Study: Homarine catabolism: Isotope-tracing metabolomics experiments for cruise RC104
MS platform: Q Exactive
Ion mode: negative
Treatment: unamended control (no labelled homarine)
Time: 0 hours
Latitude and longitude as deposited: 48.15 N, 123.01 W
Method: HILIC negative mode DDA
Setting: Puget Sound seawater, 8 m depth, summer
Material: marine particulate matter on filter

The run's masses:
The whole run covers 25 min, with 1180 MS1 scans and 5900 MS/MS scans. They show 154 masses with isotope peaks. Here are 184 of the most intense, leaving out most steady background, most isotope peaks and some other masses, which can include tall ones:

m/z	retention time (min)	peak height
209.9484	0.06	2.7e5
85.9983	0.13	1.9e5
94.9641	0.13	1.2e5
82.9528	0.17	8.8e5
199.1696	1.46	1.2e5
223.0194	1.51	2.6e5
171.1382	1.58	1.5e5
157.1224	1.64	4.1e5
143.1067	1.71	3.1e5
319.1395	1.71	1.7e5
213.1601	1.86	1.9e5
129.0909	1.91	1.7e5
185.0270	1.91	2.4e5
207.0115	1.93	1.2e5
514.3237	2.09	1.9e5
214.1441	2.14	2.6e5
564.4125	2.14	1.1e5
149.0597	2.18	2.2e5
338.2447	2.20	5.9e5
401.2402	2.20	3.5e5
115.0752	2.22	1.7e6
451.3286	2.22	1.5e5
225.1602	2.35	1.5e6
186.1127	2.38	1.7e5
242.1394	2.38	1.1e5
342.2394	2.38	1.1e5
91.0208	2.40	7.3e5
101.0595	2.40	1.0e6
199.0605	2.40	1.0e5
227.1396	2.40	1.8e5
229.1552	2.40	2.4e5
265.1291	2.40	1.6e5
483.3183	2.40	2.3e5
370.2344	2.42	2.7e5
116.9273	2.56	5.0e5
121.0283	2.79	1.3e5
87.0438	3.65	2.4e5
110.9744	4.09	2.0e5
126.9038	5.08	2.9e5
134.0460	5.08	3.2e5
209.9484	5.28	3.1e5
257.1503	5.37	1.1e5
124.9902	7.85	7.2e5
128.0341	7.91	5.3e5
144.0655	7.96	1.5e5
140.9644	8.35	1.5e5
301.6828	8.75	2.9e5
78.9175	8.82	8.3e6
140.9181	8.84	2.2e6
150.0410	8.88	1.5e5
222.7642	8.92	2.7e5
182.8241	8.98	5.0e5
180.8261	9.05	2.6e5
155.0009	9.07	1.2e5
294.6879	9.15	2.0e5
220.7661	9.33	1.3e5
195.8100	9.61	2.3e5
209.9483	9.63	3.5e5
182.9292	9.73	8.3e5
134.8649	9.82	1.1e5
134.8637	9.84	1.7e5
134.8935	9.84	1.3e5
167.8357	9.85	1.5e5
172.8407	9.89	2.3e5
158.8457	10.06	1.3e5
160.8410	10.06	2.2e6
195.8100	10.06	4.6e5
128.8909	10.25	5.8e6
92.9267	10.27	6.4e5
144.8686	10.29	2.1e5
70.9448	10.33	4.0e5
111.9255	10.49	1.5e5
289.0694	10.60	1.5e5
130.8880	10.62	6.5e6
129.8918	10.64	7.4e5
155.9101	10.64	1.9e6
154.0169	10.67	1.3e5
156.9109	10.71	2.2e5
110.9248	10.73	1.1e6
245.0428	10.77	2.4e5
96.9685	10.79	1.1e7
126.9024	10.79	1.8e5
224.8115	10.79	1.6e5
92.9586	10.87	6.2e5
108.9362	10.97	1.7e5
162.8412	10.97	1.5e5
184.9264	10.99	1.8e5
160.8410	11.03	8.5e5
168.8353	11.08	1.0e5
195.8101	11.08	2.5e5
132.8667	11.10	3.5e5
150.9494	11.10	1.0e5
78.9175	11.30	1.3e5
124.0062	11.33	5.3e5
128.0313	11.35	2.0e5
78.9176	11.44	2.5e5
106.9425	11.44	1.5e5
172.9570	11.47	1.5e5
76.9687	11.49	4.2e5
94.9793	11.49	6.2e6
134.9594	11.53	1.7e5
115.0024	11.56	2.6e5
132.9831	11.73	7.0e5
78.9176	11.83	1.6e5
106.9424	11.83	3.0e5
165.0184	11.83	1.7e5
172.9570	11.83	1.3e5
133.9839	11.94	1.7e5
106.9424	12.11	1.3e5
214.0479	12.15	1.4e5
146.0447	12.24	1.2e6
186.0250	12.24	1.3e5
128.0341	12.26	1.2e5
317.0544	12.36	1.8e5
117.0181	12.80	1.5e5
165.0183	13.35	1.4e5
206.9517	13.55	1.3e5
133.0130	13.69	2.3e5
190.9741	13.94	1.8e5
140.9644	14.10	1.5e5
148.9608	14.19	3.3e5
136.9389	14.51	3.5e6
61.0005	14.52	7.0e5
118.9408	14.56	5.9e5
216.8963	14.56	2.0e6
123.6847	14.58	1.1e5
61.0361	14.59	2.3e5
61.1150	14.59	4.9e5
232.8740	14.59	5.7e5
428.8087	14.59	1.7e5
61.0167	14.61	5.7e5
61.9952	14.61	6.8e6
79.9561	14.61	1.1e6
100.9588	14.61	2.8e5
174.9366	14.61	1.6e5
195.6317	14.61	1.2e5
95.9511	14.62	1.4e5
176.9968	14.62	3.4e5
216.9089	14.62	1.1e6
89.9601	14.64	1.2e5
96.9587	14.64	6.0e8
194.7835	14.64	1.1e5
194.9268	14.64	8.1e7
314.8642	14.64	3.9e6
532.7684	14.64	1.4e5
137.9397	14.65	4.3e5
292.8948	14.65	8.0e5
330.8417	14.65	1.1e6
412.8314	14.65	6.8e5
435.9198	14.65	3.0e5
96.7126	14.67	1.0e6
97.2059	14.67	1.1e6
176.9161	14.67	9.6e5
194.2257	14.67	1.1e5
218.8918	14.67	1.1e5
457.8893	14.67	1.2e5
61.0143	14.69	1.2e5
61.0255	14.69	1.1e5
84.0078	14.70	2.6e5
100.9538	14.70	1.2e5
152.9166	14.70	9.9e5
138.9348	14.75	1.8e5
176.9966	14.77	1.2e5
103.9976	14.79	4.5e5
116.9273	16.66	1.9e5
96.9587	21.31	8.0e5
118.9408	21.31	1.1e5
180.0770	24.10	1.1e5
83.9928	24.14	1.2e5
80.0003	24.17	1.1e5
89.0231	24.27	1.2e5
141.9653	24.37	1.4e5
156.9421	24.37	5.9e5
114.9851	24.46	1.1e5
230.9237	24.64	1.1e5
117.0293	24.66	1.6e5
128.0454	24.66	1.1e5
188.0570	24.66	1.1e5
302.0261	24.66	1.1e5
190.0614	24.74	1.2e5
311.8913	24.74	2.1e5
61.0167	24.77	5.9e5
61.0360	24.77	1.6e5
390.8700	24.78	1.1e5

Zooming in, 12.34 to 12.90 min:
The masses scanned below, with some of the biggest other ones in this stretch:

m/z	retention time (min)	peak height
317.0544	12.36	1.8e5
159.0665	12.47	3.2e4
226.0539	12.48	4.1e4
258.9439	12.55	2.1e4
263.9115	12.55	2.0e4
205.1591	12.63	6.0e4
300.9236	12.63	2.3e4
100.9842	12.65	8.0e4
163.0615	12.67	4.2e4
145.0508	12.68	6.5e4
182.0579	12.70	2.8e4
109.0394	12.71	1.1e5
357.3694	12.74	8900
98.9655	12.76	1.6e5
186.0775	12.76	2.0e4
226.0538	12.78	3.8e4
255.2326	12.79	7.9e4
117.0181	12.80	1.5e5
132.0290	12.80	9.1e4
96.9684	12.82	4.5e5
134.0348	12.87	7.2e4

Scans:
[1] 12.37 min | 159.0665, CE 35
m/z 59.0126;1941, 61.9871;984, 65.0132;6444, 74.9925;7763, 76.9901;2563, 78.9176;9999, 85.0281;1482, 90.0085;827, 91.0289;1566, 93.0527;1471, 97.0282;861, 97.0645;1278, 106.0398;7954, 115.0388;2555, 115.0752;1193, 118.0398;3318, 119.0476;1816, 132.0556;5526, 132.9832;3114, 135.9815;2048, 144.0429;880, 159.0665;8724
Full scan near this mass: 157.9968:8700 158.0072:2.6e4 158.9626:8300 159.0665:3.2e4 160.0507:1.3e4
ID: Best ion formula, uncertain: C7H11O4-. A better scan would help confirm this.

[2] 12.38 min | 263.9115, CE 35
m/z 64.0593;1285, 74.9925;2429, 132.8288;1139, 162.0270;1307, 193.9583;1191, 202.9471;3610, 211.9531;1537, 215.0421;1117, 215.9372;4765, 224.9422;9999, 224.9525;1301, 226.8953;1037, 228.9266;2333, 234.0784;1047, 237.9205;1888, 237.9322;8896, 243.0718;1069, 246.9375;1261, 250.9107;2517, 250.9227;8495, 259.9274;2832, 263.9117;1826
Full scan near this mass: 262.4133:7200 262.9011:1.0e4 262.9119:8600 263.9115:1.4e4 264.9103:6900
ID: Likely inorganic or metal-containing ion. (p = 0.80)

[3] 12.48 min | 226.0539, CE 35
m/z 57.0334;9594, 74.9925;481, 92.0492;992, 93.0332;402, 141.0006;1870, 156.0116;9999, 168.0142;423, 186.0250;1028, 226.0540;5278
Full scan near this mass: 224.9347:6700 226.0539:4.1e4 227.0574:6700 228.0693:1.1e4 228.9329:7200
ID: Ion formula C10H12NO3S-; adduct and structure open.

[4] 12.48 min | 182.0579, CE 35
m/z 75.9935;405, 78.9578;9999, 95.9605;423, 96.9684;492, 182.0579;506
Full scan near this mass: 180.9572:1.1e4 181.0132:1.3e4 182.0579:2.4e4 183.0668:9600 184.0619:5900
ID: Likely inorganic or metal-containing ion. (p = 0.80)

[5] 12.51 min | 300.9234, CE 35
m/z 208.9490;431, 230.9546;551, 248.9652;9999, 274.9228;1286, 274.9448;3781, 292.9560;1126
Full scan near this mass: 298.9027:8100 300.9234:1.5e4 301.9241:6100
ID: Likely inorganic or metal-containing ion. (p = 0.80)

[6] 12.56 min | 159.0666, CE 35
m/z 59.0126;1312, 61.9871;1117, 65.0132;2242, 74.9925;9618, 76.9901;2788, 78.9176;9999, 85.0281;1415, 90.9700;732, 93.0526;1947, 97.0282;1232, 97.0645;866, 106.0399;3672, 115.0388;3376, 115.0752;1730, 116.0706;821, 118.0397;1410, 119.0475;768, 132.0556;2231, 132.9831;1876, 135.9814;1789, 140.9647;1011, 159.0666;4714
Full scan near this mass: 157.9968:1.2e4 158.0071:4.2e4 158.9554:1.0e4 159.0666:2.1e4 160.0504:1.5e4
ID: Best ion formula, uncertain: C7H11O4-. This spectrum alone may not be enough to confirm it. Some main peaks are unassigned, so the spectrum may be mixed.

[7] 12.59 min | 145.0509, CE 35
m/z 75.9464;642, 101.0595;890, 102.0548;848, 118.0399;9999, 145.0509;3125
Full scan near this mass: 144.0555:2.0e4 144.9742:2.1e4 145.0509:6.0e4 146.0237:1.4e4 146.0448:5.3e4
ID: Best ion formula, uncertain: C6H9O4-. Some main peaks are unassigned, so the spectrum may be mixed.

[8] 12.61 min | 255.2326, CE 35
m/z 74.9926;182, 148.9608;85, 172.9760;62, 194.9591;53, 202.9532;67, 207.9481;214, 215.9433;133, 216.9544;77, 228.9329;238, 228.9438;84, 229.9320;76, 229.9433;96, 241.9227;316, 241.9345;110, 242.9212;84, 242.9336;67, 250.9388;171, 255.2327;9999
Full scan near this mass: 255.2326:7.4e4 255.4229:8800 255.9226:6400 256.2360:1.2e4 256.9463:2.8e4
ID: Ion formula C16H31O2-; adduct and structure open.

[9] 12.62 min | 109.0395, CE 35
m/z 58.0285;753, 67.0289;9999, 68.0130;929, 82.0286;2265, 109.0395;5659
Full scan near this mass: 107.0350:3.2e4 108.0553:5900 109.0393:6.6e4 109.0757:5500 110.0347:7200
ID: Losses from the precursor: HCN to 82.0286, C2H2O to 67.0289.

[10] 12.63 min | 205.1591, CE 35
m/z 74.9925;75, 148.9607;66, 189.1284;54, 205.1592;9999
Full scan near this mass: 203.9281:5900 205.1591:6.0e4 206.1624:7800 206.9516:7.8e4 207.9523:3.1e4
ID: Best ion formula, uncertain: C14H21O-.

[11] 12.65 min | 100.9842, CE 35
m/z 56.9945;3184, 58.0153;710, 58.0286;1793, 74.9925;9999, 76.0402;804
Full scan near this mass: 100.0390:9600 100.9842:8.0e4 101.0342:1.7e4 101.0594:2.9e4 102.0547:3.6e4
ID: Losses from the precursor: CO2 to 56.9945.

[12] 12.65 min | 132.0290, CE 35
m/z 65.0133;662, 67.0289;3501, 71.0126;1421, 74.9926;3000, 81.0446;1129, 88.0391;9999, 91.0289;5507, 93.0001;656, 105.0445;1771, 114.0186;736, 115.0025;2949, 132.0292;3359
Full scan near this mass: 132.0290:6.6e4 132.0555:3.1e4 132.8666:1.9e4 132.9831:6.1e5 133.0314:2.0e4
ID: Losses from the precursor: NH3 to 115.0025, CO2 to 88.0391.

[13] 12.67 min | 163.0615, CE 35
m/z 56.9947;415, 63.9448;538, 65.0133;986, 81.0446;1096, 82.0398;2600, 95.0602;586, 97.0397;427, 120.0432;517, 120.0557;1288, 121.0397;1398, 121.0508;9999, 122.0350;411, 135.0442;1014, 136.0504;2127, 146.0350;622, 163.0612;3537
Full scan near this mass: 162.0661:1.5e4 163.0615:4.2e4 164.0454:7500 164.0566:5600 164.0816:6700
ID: Formula candidates: C6H11O5-, score 0.11. Losses from the precursor: HCN to 136.0504, C2H2O to 121.0508, HNCO to 120.0557. Fragments with one fitting formula: 121.0508 C4H9O4-.

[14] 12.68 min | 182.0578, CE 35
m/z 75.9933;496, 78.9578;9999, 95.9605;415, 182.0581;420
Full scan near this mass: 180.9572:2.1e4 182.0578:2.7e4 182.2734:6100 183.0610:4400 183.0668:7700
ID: Likely inorganic or metal-containing ion. (p = 0.80)

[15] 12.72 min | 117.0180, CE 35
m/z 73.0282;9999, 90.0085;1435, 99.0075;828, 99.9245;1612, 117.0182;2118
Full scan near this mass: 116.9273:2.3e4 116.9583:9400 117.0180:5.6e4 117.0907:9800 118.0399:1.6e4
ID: Losses from the precursor: HCN to 90.0085, CO2 to 73.0282.

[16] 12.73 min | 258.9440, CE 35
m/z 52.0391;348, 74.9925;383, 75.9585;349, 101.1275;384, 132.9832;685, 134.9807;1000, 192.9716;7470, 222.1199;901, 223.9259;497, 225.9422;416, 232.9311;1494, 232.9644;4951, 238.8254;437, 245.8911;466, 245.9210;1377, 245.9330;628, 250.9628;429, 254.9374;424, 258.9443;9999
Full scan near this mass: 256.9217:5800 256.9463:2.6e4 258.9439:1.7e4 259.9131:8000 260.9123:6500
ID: Likely inorganic or metal-containing ion. (p = 0.80)

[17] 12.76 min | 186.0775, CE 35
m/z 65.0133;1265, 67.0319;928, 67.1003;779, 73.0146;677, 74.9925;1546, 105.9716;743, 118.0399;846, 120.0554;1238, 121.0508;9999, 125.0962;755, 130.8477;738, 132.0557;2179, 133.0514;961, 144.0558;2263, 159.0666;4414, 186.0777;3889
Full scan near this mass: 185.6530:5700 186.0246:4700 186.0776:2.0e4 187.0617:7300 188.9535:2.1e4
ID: Best ion formula, uncertain: C9H8N5-. A better scan would help confirm this.

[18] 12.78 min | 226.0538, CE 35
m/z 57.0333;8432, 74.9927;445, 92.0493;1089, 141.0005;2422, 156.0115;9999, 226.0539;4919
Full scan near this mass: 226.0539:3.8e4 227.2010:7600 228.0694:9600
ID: Ion formula C10H12NO3S-; adduct and structure open. A better scan would help confirm this.

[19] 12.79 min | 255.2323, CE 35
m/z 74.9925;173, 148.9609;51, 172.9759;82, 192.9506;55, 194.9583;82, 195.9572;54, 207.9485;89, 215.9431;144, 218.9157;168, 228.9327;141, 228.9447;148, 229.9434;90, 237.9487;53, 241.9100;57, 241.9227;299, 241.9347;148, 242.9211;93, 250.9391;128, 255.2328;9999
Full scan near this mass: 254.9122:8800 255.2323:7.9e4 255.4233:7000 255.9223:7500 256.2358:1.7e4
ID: Ion formula C16H31O2-; adduct and structure open.

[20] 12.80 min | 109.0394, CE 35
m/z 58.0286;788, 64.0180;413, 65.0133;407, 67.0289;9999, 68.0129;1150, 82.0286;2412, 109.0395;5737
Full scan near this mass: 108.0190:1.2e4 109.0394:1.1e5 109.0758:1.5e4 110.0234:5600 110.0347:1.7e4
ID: Losses from the precursor: HCN to 82.0286, C2H2O to 67.0289.

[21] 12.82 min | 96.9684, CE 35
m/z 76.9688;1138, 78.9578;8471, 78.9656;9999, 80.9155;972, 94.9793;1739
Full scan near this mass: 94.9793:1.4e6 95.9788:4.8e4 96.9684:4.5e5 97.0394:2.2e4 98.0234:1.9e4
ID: Likely inorganic or metal-containing ion. (p = 0.80)

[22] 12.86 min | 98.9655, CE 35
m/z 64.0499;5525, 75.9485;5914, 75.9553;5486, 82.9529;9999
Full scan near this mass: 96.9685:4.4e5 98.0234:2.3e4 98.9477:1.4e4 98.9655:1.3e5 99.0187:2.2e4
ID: Likely inorganic or metal-containing ion. (p = 0.65)

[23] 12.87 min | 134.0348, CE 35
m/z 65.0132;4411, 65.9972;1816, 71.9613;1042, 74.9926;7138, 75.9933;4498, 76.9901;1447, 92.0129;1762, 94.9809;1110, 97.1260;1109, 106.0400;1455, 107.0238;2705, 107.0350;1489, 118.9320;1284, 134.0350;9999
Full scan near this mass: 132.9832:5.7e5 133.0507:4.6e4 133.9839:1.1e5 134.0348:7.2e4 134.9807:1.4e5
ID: Losses from the precursor: HCN to 107.0238. The spectrum may be mixed.

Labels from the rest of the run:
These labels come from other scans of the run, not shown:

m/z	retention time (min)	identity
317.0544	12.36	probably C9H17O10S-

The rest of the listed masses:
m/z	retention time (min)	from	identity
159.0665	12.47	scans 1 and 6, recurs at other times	tentatively C7H11O4- (perhaps background, or a peak's tail)
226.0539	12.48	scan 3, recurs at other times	probably C10H12NO3S- (perhaps background, or a peak's tail)
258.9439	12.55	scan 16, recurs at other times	probably an inorganic or metal-containing ion (perhaps background, or a peak's tail)
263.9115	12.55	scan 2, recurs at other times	probably an inorganic or metal-containing ion (perhaps background, or a peak's tail)
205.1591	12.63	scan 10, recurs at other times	tentatively C14H21O- (perhaps background, or a peak's tail)
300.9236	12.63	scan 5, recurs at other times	probably an inorganic or metal-containing ion (perhaps background, or a peak's tail)
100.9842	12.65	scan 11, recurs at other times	unassigned (perhaps background, or a peak's tail)
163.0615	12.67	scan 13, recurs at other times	unassigned (perhaps background, or a peak's tail)
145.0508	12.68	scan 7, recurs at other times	tentatively C6H9O4- (the spectrum may be mixed) (perhaps background, or a peak's tail)
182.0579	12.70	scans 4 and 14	probably an inorganic or metal-containing ion
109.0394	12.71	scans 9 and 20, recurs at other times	unassigned (perhaps background, or a peak's tail)
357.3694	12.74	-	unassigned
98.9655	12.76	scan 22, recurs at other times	probably an inorganic or metal-containing ion (perhaps background, or a peak's tail)
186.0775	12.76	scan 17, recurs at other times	tentatively C9H8N5- (perhaps background, or a peak's tail)
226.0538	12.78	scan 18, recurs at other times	probably C10H12NO3S- (perhaps background, or a peak's tail)
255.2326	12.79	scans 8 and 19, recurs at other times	probably C16H31O2- (perhaps background, or a peak's tail)
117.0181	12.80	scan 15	unassigned
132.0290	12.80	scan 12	unassigned
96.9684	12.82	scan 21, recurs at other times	probably an inorganic or metal-containing ion (perhaps background, or a peak's tail)
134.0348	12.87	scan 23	unassigned